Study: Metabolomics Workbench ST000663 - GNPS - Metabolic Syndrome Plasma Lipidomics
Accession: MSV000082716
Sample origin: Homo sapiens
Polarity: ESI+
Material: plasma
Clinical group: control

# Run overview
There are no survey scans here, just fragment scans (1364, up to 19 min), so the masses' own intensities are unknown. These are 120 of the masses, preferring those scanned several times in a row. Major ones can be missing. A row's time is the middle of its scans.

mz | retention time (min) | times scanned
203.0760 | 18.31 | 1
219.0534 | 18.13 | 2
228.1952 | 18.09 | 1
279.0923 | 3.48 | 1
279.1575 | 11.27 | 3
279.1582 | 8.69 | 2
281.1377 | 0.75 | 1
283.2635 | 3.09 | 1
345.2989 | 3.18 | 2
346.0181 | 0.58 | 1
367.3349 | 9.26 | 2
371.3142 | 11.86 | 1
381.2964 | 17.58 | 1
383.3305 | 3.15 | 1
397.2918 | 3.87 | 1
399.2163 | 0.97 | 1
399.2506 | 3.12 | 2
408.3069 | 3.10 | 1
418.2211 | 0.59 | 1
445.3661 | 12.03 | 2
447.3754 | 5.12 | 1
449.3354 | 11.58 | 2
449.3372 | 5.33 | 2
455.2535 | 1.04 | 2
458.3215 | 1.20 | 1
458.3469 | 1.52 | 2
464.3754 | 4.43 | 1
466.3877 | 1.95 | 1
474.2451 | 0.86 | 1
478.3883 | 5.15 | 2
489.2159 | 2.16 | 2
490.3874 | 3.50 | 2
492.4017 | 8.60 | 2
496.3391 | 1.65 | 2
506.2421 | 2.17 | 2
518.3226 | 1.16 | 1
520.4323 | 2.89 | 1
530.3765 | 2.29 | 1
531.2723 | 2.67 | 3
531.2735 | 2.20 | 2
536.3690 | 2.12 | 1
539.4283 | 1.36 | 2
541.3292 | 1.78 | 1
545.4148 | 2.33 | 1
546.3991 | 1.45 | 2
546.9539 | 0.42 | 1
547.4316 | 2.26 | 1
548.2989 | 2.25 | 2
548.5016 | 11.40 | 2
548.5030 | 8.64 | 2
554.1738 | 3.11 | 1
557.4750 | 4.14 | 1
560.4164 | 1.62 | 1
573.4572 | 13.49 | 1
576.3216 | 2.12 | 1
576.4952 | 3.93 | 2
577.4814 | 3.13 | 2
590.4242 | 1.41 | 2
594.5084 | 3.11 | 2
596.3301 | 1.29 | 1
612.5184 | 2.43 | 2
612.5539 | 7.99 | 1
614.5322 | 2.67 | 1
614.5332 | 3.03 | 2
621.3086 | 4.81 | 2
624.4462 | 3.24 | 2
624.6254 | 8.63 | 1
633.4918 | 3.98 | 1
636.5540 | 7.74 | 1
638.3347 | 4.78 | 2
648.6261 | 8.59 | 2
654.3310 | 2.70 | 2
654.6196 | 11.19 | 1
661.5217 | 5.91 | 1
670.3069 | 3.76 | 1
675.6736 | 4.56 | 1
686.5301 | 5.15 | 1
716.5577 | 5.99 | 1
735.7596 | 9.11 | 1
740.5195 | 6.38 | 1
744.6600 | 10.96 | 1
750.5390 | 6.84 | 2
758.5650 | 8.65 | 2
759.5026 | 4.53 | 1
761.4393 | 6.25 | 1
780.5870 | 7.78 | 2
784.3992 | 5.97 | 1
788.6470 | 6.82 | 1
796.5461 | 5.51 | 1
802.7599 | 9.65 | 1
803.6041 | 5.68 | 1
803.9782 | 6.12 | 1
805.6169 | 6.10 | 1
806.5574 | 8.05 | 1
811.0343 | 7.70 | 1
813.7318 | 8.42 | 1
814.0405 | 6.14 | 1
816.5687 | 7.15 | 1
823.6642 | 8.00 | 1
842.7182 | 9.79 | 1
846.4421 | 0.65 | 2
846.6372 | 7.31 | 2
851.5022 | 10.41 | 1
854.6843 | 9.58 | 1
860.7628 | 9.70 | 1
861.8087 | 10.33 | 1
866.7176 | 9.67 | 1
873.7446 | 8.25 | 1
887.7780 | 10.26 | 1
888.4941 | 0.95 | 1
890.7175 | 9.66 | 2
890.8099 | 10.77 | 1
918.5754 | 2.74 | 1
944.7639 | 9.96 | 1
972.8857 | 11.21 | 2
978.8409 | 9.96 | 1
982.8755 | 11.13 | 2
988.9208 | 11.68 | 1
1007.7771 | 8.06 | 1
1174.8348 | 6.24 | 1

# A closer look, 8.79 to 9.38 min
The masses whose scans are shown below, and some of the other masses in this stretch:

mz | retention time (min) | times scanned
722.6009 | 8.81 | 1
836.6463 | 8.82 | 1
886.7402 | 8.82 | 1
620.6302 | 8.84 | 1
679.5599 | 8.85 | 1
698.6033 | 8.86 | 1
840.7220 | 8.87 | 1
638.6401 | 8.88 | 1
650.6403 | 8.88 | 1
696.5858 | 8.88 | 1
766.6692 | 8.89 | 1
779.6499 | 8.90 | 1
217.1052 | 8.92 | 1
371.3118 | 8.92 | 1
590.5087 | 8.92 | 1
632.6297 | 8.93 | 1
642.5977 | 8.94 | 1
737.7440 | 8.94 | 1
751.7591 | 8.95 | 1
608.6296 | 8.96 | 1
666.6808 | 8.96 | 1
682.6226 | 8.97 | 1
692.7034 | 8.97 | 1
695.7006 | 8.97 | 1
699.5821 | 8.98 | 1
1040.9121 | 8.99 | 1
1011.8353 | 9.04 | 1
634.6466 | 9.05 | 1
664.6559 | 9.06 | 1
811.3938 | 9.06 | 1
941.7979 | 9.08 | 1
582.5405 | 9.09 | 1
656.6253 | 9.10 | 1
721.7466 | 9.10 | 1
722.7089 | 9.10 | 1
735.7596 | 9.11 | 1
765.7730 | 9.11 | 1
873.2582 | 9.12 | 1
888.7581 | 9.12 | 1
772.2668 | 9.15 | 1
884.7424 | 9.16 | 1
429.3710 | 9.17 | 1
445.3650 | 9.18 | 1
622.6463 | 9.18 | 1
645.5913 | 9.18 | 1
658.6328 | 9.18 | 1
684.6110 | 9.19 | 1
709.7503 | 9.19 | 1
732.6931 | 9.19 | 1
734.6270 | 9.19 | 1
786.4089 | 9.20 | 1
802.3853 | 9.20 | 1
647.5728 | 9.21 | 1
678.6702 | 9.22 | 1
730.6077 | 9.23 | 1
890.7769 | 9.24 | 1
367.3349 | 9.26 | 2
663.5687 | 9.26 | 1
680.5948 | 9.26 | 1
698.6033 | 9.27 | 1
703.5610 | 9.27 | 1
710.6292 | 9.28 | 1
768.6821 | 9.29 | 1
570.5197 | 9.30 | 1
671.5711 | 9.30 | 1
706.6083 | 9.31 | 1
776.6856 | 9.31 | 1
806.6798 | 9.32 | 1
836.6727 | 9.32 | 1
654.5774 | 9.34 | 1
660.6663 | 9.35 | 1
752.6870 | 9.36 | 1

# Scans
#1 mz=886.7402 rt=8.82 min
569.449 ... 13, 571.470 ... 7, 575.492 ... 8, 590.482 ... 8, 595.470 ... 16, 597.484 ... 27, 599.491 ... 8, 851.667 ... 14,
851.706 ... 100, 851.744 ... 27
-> Ion formula C55H100NO7+; adduct and structure open. A better scan would help confirm this.

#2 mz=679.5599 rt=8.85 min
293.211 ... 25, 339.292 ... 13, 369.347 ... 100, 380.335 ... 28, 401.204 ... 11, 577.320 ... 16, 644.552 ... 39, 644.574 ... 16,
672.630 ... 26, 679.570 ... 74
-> Best ion formula, uncertain: C45H75O4+. A better scan would help confirm this.

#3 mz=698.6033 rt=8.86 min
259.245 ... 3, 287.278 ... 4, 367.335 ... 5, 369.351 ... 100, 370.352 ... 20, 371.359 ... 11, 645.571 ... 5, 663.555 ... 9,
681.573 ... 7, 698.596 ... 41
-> Ion C45H80NO4+, likely [M+NH4]+ of C45H76O4; structure open.
Peak formulas, by exact mass:
  367.335 C27H43+
  369.351 C27H45+

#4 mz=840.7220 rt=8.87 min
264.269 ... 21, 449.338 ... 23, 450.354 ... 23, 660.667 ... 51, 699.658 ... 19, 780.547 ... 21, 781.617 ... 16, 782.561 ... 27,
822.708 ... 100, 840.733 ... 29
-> Best ion formula, uncertain: C50H98NO8+.

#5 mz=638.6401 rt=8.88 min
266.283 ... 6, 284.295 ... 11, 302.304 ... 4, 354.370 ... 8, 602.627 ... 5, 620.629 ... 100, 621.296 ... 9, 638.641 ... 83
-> Ion formula C41H84NO3+; adduct and structure open. A better scan would help confirm this.

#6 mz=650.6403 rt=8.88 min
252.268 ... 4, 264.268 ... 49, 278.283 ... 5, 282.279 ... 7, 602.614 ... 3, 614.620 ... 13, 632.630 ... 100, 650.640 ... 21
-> Lipid: Cer 18:1;O2/24:0 (C42H83NO3, [M+H]+).
Peak formulas, by exact mass:
  264.268 C18H34N+
  278.283 C19H36N+
  282.279 C18H36NO+
  632.630 C42H82NO2+ loss of H2O
  650.640 precursor

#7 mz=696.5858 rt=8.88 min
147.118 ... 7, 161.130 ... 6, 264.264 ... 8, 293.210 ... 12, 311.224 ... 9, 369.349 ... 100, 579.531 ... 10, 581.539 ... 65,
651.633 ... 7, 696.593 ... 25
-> Ion formula C45H78NO4+; adduct and structure open. A better scan would help confirm this.

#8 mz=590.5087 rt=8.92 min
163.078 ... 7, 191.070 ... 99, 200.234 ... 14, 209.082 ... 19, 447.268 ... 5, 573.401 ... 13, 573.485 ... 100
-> Ion C37H68NO4+, likely [M+NH4]+ of C37H64O4; structure open.
Peak formulas, by exact mass:
  191.070 C11H11O3+
  209.082 C11H13O4+
  573.485 C37H65O4+ loss of NH3
Ranked candidates for C37H64O4 [M+NH4]+:
  11% CCCCCCCCCCCCCCCCCCCCCCCCCCOC(=O)C=Cc1ccc(OC)c(OC)c1 (in silico)
  89% none of these

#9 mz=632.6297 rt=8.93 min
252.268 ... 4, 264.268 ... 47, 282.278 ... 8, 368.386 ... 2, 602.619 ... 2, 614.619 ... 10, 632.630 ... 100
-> Elutes with scan 6, and together they fit one molecule, C42H83NO3, as [M+H]+ there and [M+H-H2O]+ here. So this ion is probably C42H82NO2+.
Peak formulas, by exact mass:
  252.268 C17H34N+
  264.268 C18H34N+
  282.278 C18H36NO+
  632.630 precursor

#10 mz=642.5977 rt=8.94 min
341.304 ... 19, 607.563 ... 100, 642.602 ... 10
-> Best ion formula, uncertain: C39H80NO5+.
Peak formulas, by exact mass:
  341.304 C21H41O3+
  607.563 C39H75O4+ loss of H2O + NH3
  642.602 precursor

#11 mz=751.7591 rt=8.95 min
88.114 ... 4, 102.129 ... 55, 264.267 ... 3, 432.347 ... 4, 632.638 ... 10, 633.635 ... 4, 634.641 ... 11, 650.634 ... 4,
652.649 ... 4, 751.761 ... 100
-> Formula candidates: C48H99N2O3+, score 0.14. By mass alone: 102.129 C6H16N+.

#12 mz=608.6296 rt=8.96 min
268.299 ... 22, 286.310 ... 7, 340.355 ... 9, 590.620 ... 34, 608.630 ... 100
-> Ion C40H82NO2+, likely [M+H]+ of C40H81NO2; structure open. Likely class: Fatty Acyls.
Peak formulas, by exact mass:
  268.299 C18H38N+
  286.310 C18H40NO+
  590.620 C40H80NO+ loss of H2O
  608.630 precursor

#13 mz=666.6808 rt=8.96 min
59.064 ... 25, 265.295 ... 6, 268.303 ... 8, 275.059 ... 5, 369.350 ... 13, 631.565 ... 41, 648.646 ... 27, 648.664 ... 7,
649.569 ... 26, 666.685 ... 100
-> Likely inorganic or metal-containing ion. A better scan would help confirm this.

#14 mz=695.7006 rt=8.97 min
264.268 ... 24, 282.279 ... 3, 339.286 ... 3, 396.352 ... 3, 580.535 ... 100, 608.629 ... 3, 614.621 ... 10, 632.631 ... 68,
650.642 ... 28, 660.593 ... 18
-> Best ion formula, uncertain: C44H91N2O3+.
Peak formulas, by exact mass:
  264.268 C18H34N+
  614.621 C42H80NO+
  632.631 C42H82NO2+
  650.642 C42H84NO3+ loss of C2H7N

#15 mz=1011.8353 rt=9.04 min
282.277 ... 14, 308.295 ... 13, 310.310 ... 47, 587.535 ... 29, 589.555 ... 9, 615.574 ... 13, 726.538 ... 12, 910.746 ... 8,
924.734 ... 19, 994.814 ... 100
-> Ion C59H116N2O8P+, likely [M+NH4]+ of C59H112NO8P; structure open. A better scan would help confirm this.
Peak formulas, by exact mass:
  308.295 C20H38NO+
  310.310 C20H40NO+
  994.814 C59H113NO8P+ loss of NH3
Ranked candidates for C59H112NO8P [M+NH4]+:
  17% CCCCCC=CCC=CCCCCCCCC(=O)OC(COCCCCCCCCCCCCCCCCCC)COP(=O)(O)OCCNC(=O)CCCCCCCC=CCCCCCCCC
  83% none of these

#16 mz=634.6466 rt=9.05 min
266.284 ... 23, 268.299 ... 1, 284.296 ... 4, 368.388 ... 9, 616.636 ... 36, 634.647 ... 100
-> Ion formula C42H84NO2+; adduct and structure open.
Peak formulas, by exact mass:
  266.284 C18H36N+
  284.296 C18H38NO+
  368.388 C24H50NO+
  616.636 C42H82NO+ loss of H2O
  634.647 precursor

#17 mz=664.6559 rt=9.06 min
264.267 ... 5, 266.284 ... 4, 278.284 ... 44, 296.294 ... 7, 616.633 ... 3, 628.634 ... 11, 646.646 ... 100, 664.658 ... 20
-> Ion C43H86NO3+, likely [M+H]+ of C43H85NO3; structure open.
Peak formulas, by exact mass:
  264.267 C18H34N+
  278.284 C19H36N+
  296.294 C19H38NO+
  646.646 C43H84NO2+ loss of H2O
  664.658 precursor

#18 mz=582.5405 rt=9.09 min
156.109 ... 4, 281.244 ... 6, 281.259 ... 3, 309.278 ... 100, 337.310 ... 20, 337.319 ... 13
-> Ion C36H72NO4+, likely [M+NH4]+ of C36H68O4; structure open.
Peak formulas, by exact mass:
  309.278 C20H37O2+
  337.310 C22H41O2+

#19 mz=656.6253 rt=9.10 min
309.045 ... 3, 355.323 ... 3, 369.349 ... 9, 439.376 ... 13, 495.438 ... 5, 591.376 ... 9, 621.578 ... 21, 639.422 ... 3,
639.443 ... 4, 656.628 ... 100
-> Ion formula C42H83NNaO2+; adduct and structure open. Another ion of the same compound would help confirm this.

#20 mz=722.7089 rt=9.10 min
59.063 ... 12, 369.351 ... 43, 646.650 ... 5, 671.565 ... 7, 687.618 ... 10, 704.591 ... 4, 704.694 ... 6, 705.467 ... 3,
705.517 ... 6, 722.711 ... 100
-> Formula candidates: C50H92NO+, score 0.12.

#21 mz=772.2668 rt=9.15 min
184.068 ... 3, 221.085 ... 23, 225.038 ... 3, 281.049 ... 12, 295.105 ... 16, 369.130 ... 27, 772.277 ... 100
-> Likely siloxane background ion.

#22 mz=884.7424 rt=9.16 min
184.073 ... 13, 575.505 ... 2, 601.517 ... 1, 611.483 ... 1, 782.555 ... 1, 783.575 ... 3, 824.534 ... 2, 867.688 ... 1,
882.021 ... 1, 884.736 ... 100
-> Lipid: PC O-44:2 (C52H102NO7P, [M+H]+).
Peak formulas, by exact mass:
  184.073 C5H15NO4P+
  575.505 C37H67O4+
  611.483 C36H68O5P+

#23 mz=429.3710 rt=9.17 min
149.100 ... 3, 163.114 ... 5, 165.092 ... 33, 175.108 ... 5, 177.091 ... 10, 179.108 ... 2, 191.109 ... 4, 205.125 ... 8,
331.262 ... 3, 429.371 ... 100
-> Best ion formula, uncertain: C29H49O2+. A better scan would help confirm this.
Peak formulas, by exact mass:
  165.092 C10H13O2+
  177.091 C11H13O2+
  179.108 C11H15O2+
  331.262 C22H35O2+ loss of C7H14
  429.371 precursor

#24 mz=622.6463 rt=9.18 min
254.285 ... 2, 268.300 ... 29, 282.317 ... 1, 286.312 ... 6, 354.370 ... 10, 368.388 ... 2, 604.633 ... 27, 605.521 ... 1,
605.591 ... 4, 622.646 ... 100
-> Best ion formula, uncertain: C41H84NO2+. A better scan would help confirm this.

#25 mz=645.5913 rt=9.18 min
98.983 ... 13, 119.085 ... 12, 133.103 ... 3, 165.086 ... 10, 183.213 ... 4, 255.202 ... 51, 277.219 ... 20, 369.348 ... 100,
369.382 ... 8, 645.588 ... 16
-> Best ion formula, uncertain: C39H82O4P+. A better scan would help confirm this.

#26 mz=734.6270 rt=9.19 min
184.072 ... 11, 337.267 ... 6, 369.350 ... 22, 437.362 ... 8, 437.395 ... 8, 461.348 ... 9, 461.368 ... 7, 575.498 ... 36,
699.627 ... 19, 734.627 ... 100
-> The ion is best explained as C45H84NO6+.
Peak formulas, by exact mass:
  369.350 C27H45+
  437.362 C27H49O4+
  461.348 C28H47NO4+•
  734.627 precursor

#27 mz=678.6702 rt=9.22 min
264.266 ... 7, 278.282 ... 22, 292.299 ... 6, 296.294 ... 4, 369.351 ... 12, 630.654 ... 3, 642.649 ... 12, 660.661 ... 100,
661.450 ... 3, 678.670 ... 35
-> Best ion formula, uncertain: C44H88NO3+. A better scan would help confirm this.

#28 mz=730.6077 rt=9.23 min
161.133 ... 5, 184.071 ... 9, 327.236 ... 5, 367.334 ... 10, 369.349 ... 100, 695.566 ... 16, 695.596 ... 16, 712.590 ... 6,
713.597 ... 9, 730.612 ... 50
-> Best ion formula, uncertain: C49H80NO3+. A better scan would help confirm this.

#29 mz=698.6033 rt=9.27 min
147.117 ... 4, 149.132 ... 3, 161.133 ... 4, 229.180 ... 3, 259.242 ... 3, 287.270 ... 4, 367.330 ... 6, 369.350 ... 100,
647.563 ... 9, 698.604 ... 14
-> Ion C45H80NO4+, likely [M+NH4]+ of C45H76O4; structure open. Likely class: Steroids and steroid derivatives.
Peak formulas, by exact mass:
  161.133 C12H17+
  369.350 C27H45+
  698.604 precursor

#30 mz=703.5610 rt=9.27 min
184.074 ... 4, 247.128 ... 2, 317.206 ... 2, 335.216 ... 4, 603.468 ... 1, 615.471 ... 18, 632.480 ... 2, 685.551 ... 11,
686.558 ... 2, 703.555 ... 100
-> Elutes with scan 29, and the two masses fit one molecule, C45H76O4, as [M+NH4]+ there and [M+Na]+ here. From this scan alone: Formula candidates: C42H75N2O6+, score 0.15.

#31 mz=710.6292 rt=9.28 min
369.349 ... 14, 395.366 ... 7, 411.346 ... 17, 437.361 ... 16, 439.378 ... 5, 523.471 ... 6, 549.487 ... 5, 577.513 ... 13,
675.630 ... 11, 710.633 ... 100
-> Best ion formula, uncertain: C43H84NO6+. Likely class: Glycerolipids.
Peak formulas, by exact mass:
  369.349 C27H45+
  411.346 C25H47O4+
  437.361 C27H49O4+
  439.378 C27H51O4+
  523.471 C33H63O4+
  549.487 C35H65O4+
  710.633 precursor

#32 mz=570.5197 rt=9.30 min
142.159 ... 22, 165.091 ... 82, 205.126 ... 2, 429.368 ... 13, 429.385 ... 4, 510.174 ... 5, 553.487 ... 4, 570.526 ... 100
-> Ion formula C38H68NO2+; adduct and structure open.
Peak formulas, by exact mass:
  142.159 C9H20N+
  165.091 C10H13O2+
  570.526 precursor

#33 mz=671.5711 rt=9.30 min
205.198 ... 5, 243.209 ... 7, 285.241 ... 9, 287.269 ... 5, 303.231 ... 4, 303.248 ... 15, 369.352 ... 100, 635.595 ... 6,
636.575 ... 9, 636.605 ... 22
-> Tentatively the lipid CE 20:5 (C47H74O2, [M+H]+). A better scan would help confirm this.
Peak formulas, by exact mass:
  243.209 C18H27+
  303.231 C20H31O2+
  369.352 C27H45+

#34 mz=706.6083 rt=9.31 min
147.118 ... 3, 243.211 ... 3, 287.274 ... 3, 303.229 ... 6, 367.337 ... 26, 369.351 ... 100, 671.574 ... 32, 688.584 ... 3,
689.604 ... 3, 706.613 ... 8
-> [M+NH4]+ of CE 20:4;O, C47H76O3.
Peak formulas, by exact mass:
  367.337 C27H43+
  369.351 C27H45+
  671.574 C47H75O2+ loss of H2O + NH3
  706.613 precursor

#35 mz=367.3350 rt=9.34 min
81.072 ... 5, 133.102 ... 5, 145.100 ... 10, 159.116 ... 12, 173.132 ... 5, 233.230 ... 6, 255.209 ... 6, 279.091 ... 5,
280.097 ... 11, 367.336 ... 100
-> Ion formula C27H43+; adduct and structure open.

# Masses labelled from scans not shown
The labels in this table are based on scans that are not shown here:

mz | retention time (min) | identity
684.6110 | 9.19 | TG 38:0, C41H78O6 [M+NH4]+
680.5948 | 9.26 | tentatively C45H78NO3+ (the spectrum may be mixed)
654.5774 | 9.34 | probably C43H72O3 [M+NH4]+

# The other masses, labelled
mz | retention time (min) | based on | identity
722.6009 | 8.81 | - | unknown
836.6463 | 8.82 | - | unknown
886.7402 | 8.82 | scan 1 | probably C55H100NO7+
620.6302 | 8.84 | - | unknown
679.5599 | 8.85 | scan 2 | tentatively C45H75O4+
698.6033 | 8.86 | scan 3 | probably C45H76O4 [M+NH4]+
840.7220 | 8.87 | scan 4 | tentatively C50H98NO8+
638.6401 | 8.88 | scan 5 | probably C41H84NO3+
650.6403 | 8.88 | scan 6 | Cer 18:1;O2/24:0, C42H83NO3 [M+H]+
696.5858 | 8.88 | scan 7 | probably C45H78NO4+
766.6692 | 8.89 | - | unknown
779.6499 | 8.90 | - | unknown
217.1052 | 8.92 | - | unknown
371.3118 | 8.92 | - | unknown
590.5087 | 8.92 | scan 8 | probably C37H64O4 [M+NH4]+
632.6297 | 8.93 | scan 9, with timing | probably [M+H-H2O]+ of the molecule that gives 650.6403 (Cer 18:1;O2/24:0)
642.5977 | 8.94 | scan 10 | tentatively C39H80NO5+
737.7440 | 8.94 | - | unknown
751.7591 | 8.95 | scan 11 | unknown
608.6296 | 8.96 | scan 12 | probably C40H81NO2 [M+H]+
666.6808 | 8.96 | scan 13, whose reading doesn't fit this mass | unknown
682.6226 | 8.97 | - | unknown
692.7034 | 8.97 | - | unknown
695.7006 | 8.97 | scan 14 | tentatively C44H91N2O3+
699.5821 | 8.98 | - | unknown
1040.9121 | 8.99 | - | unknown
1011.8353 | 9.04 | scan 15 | probably C59H112NO8P [M+NH4]+
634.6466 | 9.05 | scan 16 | C42H84NO2+
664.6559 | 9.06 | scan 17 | probably C43H85NO3 [M+H]+
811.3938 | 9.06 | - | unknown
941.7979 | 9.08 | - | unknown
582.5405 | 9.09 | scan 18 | probably C36H68O4 [M+NH4]+
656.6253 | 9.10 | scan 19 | probably C42H83NNaO2+
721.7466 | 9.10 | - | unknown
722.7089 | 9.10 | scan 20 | unknown
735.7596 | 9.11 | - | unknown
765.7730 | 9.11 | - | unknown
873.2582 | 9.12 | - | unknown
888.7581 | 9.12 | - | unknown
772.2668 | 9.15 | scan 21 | probably a siloxane background ion
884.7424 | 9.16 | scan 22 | PC O-44:2, C52H102NO7P [M+H]+
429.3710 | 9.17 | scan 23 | tentatively C29H49O2+
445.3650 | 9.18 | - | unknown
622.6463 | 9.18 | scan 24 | tentatively C41H84NO2+
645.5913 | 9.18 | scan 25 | tentatively C39H82O4P+
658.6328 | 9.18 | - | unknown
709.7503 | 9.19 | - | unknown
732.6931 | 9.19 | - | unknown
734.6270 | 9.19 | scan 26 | C45H84NO6+
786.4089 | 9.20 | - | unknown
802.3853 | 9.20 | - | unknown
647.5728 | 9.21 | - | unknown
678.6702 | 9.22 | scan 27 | tentatively C44H88NO3+
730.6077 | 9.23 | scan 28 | tentatively C49H80NO3+
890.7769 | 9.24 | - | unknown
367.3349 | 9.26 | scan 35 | probably C27H43+
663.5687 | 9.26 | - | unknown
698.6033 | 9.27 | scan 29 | probably C45H76O4 [M+NH4]+
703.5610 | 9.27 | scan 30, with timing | probably [M+Na]+ of the molecule that gives 698.6033 (C45H76O4)
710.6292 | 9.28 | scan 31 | tentatively C43H84NO6+
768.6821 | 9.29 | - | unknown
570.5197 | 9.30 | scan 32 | C38H68NO2+
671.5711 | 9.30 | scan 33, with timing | tentatively CE 20:5, C47H74O2 [M+H]+, though it may just be [M+H-H2O]+ of the molecule that gives 706.6083 (CE 20:4;O)
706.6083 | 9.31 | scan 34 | CE 20:4;O, C47H76O3 [M+NH4]+
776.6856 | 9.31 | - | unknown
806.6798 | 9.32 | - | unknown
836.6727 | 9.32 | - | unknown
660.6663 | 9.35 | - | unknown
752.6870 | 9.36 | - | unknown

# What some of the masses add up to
- At 8.88 min, 2 masses probably come from one molecule, Cer 18:1;O2/24:0 (C42H83NO3): 650.6403 [M+H]+ and 632.6297 [M+H-H2O]+.
- At 9.27 min, 2 masses probably come from one molecule, C45H76O4: 698.6033 [M+NH4]+ and 703.5610 [M+Na]+.